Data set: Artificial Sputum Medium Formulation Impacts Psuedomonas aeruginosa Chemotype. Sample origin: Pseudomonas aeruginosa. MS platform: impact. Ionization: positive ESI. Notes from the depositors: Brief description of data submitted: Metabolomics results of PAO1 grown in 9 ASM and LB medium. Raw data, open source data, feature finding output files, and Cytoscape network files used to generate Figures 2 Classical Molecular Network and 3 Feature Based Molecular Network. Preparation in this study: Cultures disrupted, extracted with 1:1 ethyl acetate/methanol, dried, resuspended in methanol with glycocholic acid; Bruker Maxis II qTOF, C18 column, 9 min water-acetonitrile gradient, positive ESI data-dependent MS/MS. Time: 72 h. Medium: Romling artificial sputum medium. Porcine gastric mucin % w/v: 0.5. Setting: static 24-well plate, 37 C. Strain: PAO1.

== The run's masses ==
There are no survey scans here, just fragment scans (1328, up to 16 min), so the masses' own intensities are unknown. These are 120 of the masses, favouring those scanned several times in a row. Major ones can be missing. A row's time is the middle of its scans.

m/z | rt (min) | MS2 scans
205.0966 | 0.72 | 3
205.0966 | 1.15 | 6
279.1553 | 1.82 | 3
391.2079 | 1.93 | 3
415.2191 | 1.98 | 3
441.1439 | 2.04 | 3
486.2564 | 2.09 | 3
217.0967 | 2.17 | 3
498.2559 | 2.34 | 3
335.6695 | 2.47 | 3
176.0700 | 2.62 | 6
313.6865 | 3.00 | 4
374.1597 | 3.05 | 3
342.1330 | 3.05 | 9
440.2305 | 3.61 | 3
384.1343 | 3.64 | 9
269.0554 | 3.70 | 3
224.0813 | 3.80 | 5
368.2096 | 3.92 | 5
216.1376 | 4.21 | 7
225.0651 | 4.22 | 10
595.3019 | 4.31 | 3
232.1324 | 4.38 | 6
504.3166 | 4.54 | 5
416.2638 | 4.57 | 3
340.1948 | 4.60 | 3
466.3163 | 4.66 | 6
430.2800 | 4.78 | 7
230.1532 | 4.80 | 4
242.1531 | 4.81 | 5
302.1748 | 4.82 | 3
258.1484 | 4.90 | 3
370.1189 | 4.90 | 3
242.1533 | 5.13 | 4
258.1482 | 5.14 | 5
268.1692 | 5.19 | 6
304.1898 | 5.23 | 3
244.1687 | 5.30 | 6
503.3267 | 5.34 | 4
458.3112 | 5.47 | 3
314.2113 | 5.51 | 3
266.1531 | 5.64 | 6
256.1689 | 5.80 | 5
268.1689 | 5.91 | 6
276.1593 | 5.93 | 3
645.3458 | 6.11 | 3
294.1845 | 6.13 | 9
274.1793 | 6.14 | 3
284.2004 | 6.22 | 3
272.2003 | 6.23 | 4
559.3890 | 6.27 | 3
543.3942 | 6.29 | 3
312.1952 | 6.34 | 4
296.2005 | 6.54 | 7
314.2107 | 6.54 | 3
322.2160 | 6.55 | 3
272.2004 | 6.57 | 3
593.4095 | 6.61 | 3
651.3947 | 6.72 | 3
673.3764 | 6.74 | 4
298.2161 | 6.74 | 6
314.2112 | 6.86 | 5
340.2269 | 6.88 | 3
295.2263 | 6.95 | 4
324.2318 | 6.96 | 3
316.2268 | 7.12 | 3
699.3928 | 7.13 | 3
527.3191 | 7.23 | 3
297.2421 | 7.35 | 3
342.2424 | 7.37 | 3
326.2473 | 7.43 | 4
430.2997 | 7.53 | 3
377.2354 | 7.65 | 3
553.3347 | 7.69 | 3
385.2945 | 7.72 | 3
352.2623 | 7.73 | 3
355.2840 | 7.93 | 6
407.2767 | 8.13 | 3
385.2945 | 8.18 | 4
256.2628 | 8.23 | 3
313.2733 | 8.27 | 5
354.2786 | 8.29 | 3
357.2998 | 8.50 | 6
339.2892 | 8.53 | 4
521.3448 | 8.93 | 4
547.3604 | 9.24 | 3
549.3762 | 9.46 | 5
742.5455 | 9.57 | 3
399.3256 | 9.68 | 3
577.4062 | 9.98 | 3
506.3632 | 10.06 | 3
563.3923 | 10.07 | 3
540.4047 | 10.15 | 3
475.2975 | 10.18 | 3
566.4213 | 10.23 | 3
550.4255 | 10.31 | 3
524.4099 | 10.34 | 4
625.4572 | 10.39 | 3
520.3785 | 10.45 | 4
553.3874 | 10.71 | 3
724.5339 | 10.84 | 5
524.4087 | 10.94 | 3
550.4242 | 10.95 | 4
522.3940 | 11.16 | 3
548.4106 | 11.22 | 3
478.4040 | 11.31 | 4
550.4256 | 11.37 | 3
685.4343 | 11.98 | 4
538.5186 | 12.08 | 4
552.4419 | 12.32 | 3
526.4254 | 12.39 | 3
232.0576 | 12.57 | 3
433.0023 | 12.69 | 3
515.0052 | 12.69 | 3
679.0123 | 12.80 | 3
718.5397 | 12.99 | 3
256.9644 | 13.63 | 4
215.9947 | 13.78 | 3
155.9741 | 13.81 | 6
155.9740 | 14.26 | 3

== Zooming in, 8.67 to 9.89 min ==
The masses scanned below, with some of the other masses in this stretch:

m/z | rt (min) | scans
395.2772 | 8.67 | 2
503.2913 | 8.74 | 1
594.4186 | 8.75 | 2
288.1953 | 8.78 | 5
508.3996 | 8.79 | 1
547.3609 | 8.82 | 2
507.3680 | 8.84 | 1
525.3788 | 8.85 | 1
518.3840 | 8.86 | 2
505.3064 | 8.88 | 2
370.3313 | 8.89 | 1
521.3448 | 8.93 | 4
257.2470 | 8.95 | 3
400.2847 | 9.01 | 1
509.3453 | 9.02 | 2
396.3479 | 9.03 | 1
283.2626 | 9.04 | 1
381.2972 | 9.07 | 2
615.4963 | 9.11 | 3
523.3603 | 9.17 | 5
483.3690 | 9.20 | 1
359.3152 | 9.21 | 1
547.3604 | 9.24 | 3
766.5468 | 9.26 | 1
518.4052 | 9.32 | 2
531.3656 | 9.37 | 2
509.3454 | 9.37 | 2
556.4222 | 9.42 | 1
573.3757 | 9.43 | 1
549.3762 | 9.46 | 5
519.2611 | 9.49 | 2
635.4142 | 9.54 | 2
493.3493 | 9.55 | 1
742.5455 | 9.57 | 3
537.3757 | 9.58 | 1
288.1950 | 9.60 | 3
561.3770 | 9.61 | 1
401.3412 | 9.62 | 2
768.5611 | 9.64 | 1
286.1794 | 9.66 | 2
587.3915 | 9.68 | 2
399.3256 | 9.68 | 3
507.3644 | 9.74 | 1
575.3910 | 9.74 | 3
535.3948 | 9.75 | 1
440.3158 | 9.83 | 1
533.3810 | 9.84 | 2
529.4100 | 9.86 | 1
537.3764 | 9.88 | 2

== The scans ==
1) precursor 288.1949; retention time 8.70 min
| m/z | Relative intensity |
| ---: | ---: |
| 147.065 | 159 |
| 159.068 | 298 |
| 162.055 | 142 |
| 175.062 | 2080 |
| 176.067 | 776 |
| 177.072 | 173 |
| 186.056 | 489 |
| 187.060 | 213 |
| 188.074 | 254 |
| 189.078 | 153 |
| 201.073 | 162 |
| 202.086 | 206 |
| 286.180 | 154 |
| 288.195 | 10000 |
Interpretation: Ion formula C18H26NO2+; adduct and structure open.
Peaks:
- 288.195 = C18H26NO2+ precursor
- 202.086 = C12H12NO2+ loss of C6H14
- 175.062 = C10H9NO2+•
- 162.055 = C9H8NO2+
- 159.068 = C10H9NO+•

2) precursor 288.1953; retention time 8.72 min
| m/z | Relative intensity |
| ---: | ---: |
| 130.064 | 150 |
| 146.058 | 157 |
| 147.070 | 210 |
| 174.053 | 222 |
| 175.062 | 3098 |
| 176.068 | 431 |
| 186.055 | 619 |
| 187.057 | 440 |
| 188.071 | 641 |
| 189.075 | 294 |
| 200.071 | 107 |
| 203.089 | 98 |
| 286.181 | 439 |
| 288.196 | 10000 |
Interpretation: Tentative composition C18H26NO2+. This scan alone may not settle the call.
Peaks:
- 288.196 = C18H26NO2+ precursor
- 188.071 = C11H10NO2+
- 175.062 = C10H9NO2+•
- 130.064 = C9H8N+

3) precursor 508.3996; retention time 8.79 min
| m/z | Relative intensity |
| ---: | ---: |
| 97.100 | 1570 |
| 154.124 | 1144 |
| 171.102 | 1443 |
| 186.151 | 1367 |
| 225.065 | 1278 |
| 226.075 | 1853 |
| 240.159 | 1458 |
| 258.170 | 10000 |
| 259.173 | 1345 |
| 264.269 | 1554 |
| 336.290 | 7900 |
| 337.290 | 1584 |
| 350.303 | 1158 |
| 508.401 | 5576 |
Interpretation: By mass alone: 171.102 C9H15O3+, 97.100 C7H13+.

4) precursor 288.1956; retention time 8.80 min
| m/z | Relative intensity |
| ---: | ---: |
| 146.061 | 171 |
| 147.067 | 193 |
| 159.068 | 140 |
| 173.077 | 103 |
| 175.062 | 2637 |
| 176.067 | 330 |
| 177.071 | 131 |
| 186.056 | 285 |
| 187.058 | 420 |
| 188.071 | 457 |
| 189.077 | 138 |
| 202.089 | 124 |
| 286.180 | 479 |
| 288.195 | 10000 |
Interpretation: Ion formula C18H26NO2+; adduct and structure open. This scan alone may not settle the call.
Peaks:
- 288.195 = C18H26NO2+ precursor
- 188.071 = C11H10NO2+
- 175.062 = C10H9NO2+•
- 146.061 = C9H8NO+

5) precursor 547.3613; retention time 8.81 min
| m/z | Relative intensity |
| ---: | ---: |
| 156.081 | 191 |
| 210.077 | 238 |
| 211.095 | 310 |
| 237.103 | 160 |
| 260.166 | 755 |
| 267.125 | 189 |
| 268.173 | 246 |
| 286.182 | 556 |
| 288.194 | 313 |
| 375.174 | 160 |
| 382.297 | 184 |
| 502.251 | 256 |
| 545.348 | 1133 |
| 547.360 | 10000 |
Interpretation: Tentative composition C30H52NaO7+. Another ion of the same compound would help confirm this.

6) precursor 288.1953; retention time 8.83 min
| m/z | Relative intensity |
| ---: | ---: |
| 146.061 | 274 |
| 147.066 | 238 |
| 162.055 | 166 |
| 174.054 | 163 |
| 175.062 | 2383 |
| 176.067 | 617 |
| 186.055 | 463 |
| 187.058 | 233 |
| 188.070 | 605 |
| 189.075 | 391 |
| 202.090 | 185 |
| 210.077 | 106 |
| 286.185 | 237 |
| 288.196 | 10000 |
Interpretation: Ion formula C18H26NO2+; adduct and structure open. This scan alone may not settle the call.
Peaks:
- 288.196 = C18H26NO2+ precursor
- 188.070 = C11H10NO2+
- 175.062 = C10H9NO2+•
- 174.054 = C10H8NO2+
- 162.055 = C9H8NO2+
- 146.061 = C9H8NO+

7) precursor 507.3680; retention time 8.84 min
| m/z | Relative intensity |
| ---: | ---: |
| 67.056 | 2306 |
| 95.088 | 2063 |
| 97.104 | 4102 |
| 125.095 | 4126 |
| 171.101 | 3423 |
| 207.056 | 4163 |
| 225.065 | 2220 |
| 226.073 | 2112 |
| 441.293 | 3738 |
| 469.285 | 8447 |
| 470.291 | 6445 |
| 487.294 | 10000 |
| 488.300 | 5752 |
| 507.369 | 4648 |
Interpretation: Tentative composition C30H51O6+. Another ion of the same compound would help confirm this. Some main peaks are unassigned, so the spectrum may be mixed.

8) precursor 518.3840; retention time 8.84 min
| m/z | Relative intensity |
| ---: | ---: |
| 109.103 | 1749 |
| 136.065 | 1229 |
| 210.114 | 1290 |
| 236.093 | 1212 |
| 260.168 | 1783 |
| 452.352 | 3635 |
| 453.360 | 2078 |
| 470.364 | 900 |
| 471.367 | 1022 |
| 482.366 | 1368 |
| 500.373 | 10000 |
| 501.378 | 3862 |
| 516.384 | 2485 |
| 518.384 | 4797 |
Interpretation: Ion formula C31H52NO5+; adduct and structure open.
Peaks:
- 518.384 = C31H52NO5+ precursor
- 500.373 = C31H50NO4+ loss of H2O
- 470.364 = C30H48NO3+ loss of CH4O2
- 453.360 = C30H47NO2+•
- 452.352 = C30H46NO2+

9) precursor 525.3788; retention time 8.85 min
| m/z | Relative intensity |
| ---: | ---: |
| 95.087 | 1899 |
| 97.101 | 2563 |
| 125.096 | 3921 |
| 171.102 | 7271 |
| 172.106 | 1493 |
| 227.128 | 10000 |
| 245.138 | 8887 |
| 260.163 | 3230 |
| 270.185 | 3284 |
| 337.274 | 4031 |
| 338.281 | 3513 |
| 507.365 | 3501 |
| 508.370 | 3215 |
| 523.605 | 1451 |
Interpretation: Tentative composition C30H53O7+.
Peaks:
- 507.365 = C30H51O6+ loss of H2O
- 337.274 = C21H37O3+
- 245.138 = C12H21O5+
- 227.128 = C12H19O4+
- 171.102 = C9H15O3+
- 125.096 = C8H13O+
- 97.101 = C7H13+

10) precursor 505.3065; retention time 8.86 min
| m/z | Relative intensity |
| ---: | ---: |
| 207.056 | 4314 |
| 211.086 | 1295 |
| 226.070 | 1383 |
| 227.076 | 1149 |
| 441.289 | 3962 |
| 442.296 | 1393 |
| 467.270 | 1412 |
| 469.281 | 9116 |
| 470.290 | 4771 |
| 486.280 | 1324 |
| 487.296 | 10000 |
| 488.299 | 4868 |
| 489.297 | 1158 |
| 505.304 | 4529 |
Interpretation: Losses from the precursor: H2O to 487.296.

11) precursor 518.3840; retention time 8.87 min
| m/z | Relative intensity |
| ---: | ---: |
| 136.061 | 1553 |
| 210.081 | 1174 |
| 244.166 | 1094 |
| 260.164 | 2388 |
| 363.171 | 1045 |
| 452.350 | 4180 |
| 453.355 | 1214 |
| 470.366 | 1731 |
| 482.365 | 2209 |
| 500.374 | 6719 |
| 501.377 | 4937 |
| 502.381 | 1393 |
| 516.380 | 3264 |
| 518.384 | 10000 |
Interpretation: Tentative composition C31H52NO5+.

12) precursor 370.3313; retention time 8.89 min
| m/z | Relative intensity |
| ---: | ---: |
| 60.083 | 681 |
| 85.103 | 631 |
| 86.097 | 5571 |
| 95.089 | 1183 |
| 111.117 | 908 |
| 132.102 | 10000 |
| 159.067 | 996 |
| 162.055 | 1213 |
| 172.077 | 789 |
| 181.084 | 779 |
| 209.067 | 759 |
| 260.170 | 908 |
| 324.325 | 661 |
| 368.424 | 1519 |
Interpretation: Ion formula C22H44NO3+; adduct and structure open.
Peaks:
- 324.325 = C21H42NO+ loss of CH2O2
- 132.102 = C6H14NO2+
- 111.117 = C8H15+

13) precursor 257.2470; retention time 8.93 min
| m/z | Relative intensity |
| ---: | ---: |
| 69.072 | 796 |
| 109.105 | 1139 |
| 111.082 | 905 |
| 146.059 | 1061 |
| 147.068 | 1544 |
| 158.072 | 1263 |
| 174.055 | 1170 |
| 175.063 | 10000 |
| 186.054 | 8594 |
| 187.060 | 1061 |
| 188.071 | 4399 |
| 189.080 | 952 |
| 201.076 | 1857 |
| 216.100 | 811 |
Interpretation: Tentative composition C16H33O2+. This scan alone may not settle the call. Some main peaks are unassigned, so the spectrum may be mixed.

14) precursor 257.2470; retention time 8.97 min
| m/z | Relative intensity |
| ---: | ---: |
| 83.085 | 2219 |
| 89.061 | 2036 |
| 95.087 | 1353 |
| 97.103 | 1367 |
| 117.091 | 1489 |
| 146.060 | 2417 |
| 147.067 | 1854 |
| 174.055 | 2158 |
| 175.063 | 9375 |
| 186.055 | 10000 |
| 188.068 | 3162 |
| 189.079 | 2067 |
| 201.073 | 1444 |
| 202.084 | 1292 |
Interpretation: Tentative composition C16H33O2+. Some main peaks are unassigned, so the spectrum may be mixed.

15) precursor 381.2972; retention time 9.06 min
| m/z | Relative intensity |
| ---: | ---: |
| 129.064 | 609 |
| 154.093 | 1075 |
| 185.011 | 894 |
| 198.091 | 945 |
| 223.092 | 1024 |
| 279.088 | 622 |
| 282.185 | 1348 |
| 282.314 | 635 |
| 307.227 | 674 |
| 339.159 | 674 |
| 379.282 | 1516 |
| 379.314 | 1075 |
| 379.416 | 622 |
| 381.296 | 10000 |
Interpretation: Tentative composition C21H42NaO4+. Another ion of the same compound would help confirm this.

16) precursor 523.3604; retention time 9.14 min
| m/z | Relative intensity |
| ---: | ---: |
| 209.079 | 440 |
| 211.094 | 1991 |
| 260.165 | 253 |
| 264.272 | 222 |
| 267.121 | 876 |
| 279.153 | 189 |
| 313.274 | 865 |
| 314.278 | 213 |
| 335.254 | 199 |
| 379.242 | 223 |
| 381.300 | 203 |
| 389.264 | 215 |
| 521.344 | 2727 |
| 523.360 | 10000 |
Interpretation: Tentative composition C28H52NaO7+.
Peaks:
- 523.360 = C28H52NaO7+ precursor
- 389.264 = C22H38NaO4+
- 381.300 = C23H41O4+
- 335.254 = C19H36NaO3+
- 313.274 = C19H37O3+
- 211.094 = C9H16NaO4+
- 209.079 = C9H14NaO4+

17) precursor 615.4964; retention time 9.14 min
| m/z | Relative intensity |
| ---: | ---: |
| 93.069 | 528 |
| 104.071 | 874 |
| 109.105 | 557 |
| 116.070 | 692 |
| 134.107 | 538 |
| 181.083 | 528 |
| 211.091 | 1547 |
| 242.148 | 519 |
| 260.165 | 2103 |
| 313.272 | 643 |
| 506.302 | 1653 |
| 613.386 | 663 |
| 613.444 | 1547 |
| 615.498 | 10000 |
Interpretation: By mass alone: 116.070 C5H10NO2+, 104.071 C4H10NO2+, 93.069 C7H9+.

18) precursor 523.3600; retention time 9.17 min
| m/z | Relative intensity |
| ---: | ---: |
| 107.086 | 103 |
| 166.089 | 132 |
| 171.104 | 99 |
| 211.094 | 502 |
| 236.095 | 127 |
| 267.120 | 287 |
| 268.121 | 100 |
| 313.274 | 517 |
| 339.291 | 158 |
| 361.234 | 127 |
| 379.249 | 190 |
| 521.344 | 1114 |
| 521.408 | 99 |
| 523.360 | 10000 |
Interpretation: Tentative composition C28H52NaO7+. This scan alone may not settle the call.
Peaks:
- 523.360 = C28H52NaO7+ precursor
- 361.234 = C20H34NaO4+
- 339.291 = C21H39O3+
- 313.274 = C19H37O3+
- 267.120 = C12H20NaO5+
- 211.094 = C9H16NaO4+
- 107.086 = C8H11+

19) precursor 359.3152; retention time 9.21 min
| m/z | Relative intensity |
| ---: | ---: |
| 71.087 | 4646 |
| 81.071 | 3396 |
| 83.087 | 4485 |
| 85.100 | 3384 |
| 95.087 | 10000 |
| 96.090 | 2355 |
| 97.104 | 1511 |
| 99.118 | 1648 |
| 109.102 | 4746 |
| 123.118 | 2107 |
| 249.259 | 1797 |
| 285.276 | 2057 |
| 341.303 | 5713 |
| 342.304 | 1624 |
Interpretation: Ion formula C21H43O4+; adduct and structure open. This scan alone may not settle the call.

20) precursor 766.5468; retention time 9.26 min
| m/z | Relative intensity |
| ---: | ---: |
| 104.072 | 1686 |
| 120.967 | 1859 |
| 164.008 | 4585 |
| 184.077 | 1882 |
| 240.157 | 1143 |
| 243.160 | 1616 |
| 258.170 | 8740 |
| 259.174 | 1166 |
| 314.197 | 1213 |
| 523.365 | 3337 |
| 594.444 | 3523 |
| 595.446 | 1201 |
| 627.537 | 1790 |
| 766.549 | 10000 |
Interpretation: Unknown.

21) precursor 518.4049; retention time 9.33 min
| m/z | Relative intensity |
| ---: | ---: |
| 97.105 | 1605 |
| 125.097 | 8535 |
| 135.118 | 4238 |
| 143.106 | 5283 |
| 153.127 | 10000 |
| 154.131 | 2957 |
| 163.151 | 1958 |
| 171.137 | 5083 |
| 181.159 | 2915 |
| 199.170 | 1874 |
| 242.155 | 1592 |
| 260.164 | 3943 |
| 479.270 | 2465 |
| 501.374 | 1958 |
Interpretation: Tentative composition C28H56NO7+.
Peaks:
- 260.164 = C16H22NO2+
- 242.155 = C16H20NO+
- 199.170 = C12H23O2+
- 181.159 = C12H21O+
- 171.137 = C10H19O2+
- 153.127 = C10H17O+
- 143.106 = C8H15O2+
- 125.097 = C8H13O+

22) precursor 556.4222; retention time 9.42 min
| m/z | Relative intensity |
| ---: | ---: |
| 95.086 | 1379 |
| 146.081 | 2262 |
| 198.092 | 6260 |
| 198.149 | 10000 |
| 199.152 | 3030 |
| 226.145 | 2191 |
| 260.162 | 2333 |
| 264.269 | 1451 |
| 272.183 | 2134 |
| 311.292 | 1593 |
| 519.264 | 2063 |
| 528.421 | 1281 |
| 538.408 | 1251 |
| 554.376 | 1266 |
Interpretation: By mass alone: 146.081 C6H12NO3+, 95.086 C7H11+.

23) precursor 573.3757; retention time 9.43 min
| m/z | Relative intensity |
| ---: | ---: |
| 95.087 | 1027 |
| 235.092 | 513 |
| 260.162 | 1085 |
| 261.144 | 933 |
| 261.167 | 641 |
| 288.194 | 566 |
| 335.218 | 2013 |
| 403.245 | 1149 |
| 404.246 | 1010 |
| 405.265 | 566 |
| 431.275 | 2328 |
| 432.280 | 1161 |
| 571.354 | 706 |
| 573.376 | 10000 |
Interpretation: Not annotated.

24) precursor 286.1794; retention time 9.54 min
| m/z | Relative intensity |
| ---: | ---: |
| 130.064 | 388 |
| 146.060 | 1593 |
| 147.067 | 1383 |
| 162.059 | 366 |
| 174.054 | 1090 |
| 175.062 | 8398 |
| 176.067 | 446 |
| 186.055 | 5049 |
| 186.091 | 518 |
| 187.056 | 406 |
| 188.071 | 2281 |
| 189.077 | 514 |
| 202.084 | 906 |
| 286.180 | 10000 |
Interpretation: Likely formula C18H23NO2 ([M+H]+, ion C18H24NO2+).
Peaks:
- 286.180 = C18H24NO2+ precursor
- 188.071 = C11H10NO2+ loss of C7H14
- 186.091 = C12H12NO+
- 186.055 = C11H8NO2+
- 175.062 = C10H9NO2+•
- 174.054 = C10H8NO2+
- 146.060 = C9H8NO+
- 130.064 = C9H8N+

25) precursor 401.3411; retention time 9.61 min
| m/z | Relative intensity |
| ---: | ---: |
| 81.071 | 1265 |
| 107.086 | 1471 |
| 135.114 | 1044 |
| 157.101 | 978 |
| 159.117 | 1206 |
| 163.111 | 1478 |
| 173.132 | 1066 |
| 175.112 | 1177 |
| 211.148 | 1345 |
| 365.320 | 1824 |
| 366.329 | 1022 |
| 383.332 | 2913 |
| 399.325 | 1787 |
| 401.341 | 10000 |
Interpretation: Ion formula C27H45O2+; adduct and structure open.
Peaks:
- 401.341 = C27H45O2+ precursor
- 383.332 = C27H43O+ loss of H2O
- 366.329 = C27H42+•
- 365.320 = C27H41+ loss of 2 H2O
- 211.148 = C16H19+
- 175.112 = C12H15O+
- 173.132 = C13H17+
- 163.111 = C11H15O+
- 159.117 = C12H15+
- 157.101 = C12H13+
- 107.086 = C8H11+
- 81.071 = C6H9+

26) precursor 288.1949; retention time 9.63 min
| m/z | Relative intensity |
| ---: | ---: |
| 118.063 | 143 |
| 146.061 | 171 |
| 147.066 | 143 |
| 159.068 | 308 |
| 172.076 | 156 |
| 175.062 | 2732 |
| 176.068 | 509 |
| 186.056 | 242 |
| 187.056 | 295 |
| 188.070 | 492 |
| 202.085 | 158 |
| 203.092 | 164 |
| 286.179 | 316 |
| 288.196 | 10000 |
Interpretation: Ion formula C18H26NO2+; adduct and structure open.
Peaks:
- 288.196 = C18H26NO2+ precursor
- 202.085 = C12H12NO2+ loss of C6H14
- 188.070 = C11H10NO2+
- 175.062 = C10H9NO2+•
- 172.076 = C11H10NO+
- 159.068 = C10H9NO+•

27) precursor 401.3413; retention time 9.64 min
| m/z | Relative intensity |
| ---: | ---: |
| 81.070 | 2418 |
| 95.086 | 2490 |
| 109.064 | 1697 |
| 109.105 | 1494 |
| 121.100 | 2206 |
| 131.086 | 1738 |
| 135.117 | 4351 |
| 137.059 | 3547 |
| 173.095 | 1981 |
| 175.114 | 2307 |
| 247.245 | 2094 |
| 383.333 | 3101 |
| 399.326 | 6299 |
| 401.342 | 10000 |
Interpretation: Formula only (level 4): ion C27H45O2+; adduct uncertain.
Peaks:
- 401.342 = C27H45O2+ precursor
- 137.059 = C8H9O2+
- 135.117 = C10H15+
- 121.100 = C9H13+
- 109.064 = C7H9O+
- 95.086 = C7H11+
- 81.070 = C6H9+

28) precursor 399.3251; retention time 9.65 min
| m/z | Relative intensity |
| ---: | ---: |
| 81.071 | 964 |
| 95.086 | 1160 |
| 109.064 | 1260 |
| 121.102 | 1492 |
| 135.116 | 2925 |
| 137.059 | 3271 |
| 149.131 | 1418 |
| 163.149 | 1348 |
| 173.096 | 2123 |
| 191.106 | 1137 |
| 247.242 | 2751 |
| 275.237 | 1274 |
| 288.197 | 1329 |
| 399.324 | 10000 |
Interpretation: Ion formula C27H43O2+; adduct and structure open. Class: Steroids and steroid derivatives.
Chance of each structure for C27H42O2 [M+H]+:
- CC(C)CCCC(C)C1CCC2C3CCC4=CC(=O)C(O)=CC4(C)C3CCC12C, p=0.09
- Cholest-4-ene-3,6-dione, (8x,9x,14x)-, CC(C)CCCC(C)C1CCC2C3CC(=O)C4=CC(=O)CCC4(C)C3CCC12C, p=0.05
- CC(CCCC(C)(C)O)C1CCC2C3CC=C4CC(=O)C=CC4(C)C3CCC12C, p=0.04
- CC(C)CCCC(C)C1CCC2C3CCC45OC4C(=O)C=CC5(C)C3CCC12C, p=0.04
- CC(C)CCCC(C)C1CCC2C3CCC4=CC(=O)CC(=O)C4(C)C3CCC12C (in silico), p=0.03
- none of these, p=0.75
Peaks:
- 399.324 = C27H43O2+ precursor
- 275.237 = C19H31O+
- 247.242 = C18H31+
- 191.106 = C12H15O2+
- 173.096 = C12H13O+
- 163.149 = C12H19+
- 137.059 = C8H9O2+
- 135.116 = C10H15+
- 109.064 = C7H9O+
- 95.086 = C7H11+

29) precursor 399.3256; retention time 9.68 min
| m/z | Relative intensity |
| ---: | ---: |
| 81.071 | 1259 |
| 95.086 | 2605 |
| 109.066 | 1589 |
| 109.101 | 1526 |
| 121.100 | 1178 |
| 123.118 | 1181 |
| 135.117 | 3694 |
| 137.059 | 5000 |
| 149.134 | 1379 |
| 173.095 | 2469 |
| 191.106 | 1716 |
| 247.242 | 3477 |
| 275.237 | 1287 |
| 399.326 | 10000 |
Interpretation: Ion formula C27H43O2+; adduct and structure open.
Chance of each structure for C27H42O2 [M+H]+:
- CC(C)CCCC(C)C1CCC2C3CCC4=CC(=O)C(O)=CC4(C)C3CCC12C, p=0.09
- Cholest-4-ene-3,6-dione, (8x,9x,14x)-, CC(C)CCCC(C)C1CCC2C3CC(=O)C4=CC(=O)CCC4(C)C3CCC12C, p=0.05
- CC(CCCC(C)(C)O)C1CCC2C3CC=C4CC(=O)C=CC4(C)C3CCC12C, p=0.04
- CC(C)CCCC(C)C1CCC2C3CCC45OC4C(=O)C=CC5(C)C3CCC12C, p=0.04
- CC(C)CCCC(C)C1CCC2C3CCC4=CC(=O)CC(=O)C4(C)C3CCC12C (in silico), p=0.03
- none of these, p=0.75
Peaks:
- 399.326 = C27H43O2+ precursor
- 275.237 = C19H31O+
- 247.242 = C18H31+
- 191.106 = C12H15O2+
- 173.095 = C12H13O+
- 137.059 = C8H9O2+
- 135.117 = C10H15+
- 123.118 = C9H15+
- 121.100 = C9H13+
- 109.101 = C8H13+
- 95.086 = C7H11+

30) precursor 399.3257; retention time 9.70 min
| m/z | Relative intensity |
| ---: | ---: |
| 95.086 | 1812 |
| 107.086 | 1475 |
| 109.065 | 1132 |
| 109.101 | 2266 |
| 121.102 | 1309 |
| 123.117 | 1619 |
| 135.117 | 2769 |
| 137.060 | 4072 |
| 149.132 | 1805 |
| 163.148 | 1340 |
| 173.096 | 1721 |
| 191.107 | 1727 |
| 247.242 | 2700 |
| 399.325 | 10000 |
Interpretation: Ion formula C27H43O2+; adduct and structure open.
Chance of each structure for C27H42O2 [M+H]+:
- CC(C)CCCC(C)C1CCC2C3CCC4=CC(=O)C(O)=CC4(C)C3CCC12C, p=0.09
- Cholest-4-ene-3,6-dione, (8x,9x,14x)-, CC(C)CCCC(C)C1CCC2C3CC(=O)C4=CC(=O)CCC4(C)C3CCC12C, p=0.05
- CC(CCCC(C)(C)O)C1CCC2C3CC=C4CC(=O)C=CC4(C)C3CCC12C, p=0.04
- CC(C)CCCC(C)C1CCC2C3CCC45OC4C(=O)C=CC5(C)C3CCC12C, p=0.04
- CC(C)CCCC(C)C1CCC2C3CCC4=CC(=O)CC(=O)C4(C)C3CCC12C (in silico), p=0.03
- none of these, p=0.75
Peaks:
- 399.325 = C27H43O2+ precursor
- 247.242 = C18H31+
- 191.107 = C12H15O2+
- 173.096 = C12H13O+
- 163.148 = C12H19+
- 149.132 = C11H17+
- 137.060 = C8H9O2+
- 135.117 = C10H15+
- 123.117 = C9H15+
- 121.102 = C9H13+
- 109.101 = C8H13+
- 109.065 = C7H9O+
- 107.086 = C8H11+
- 95.086 = C7H11+

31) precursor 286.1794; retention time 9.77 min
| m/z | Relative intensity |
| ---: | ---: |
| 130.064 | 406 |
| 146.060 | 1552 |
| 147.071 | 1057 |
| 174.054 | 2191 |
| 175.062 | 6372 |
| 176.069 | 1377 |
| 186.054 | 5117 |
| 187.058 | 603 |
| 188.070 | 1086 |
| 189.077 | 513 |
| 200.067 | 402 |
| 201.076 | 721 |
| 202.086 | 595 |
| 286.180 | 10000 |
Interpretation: Likely formula C18H23NO2 ([M+H]+, ion C18H24NO2+). Class: Quinolines and derivatives.
Peaks:
- 286.180 = C18H24NO2+ precursor
- 202.086 = C12H12NO2+ loss of C6H12
- 188.070 = C11H10NO2+ loss of C7H14
- 186.054 = C11H8NO2+
- 175.062 = C10H9NO2+•
- 146.060 = C9H8NO+
- 130.064 = C9H8N+

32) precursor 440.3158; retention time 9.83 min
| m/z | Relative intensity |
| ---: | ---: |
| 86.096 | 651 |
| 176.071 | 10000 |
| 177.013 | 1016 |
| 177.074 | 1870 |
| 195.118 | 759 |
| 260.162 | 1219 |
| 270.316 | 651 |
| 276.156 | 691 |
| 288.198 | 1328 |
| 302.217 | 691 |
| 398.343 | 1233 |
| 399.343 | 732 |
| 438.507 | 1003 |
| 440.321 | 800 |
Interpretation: Tentative composition C28H42NO3+.
Peaks:
- 440.321 = C28H42NO3+ precursor
- 195.118 = C15H15+
- 176.071 = C10H10NO2+
- 86.096 = C5H12N+

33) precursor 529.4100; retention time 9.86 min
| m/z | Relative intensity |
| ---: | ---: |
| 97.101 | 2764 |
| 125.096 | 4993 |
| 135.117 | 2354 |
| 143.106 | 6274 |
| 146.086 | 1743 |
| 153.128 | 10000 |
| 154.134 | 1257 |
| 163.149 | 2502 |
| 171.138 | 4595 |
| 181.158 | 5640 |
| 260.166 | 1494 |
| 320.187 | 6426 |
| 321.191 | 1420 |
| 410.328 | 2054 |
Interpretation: By mass alone: 163.149 C12H19+, 135.117 C10H15+, 125.096 C8H13O+, 97.101 C7H13+.

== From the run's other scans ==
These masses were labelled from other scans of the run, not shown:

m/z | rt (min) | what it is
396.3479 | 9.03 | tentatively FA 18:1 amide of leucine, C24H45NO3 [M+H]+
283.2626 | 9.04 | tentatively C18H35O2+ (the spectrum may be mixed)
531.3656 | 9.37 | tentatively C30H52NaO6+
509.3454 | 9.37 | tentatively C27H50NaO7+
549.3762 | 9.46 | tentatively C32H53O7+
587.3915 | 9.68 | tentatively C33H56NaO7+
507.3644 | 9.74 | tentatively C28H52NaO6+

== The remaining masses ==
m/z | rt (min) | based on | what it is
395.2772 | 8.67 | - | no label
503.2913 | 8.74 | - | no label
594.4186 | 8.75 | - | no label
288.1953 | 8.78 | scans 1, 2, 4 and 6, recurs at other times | C18H26NO2+ (perhaps background, or a peak's tail)
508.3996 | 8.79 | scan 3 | no label
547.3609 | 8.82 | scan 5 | tentatively C30H52NaO7+
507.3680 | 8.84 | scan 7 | tentatively C30H51O6+ (the spectrum may be mixed)
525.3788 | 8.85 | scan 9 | tentatively C30H53O7+
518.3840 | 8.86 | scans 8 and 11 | C31H52NO5+
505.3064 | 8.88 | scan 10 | no label
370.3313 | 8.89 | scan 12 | C22H44NO3+
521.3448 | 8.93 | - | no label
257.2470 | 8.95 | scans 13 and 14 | tentatively C16H33O2+ (the spectrum may be mixed)
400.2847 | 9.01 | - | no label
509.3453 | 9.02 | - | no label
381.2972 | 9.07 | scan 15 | tentatively C21H42NaO4+
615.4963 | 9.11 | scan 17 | no label
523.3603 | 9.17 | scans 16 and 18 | tentatively C28H52NaO7+
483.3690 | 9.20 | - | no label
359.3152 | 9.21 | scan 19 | probably C21H43O4+
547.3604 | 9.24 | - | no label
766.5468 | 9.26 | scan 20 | no label
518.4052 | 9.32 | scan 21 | tentatively C28H56NO7+
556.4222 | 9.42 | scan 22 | no label
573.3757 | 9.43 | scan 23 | no label
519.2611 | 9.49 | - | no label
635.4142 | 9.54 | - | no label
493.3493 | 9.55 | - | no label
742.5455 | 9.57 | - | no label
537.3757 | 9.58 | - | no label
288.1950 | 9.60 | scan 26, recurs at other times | C18H26NO2+ (perhaps background, or a peak's tail)
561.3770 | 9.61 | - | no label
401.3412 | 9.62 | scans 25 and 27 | C27H45O2+
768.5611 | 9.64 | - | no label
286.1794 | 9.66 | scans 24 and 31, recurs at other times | probably C18H23NO2 [M+H]+ (perhaps background, or a peak's tail)
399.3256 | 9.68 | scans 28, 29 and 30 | C27H43O2+
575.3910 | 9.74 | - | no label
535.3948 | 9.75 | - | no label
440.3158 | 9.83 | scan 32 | tentatively C28H42NO3+
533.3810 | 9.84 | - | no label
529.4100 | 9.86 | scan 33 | no label
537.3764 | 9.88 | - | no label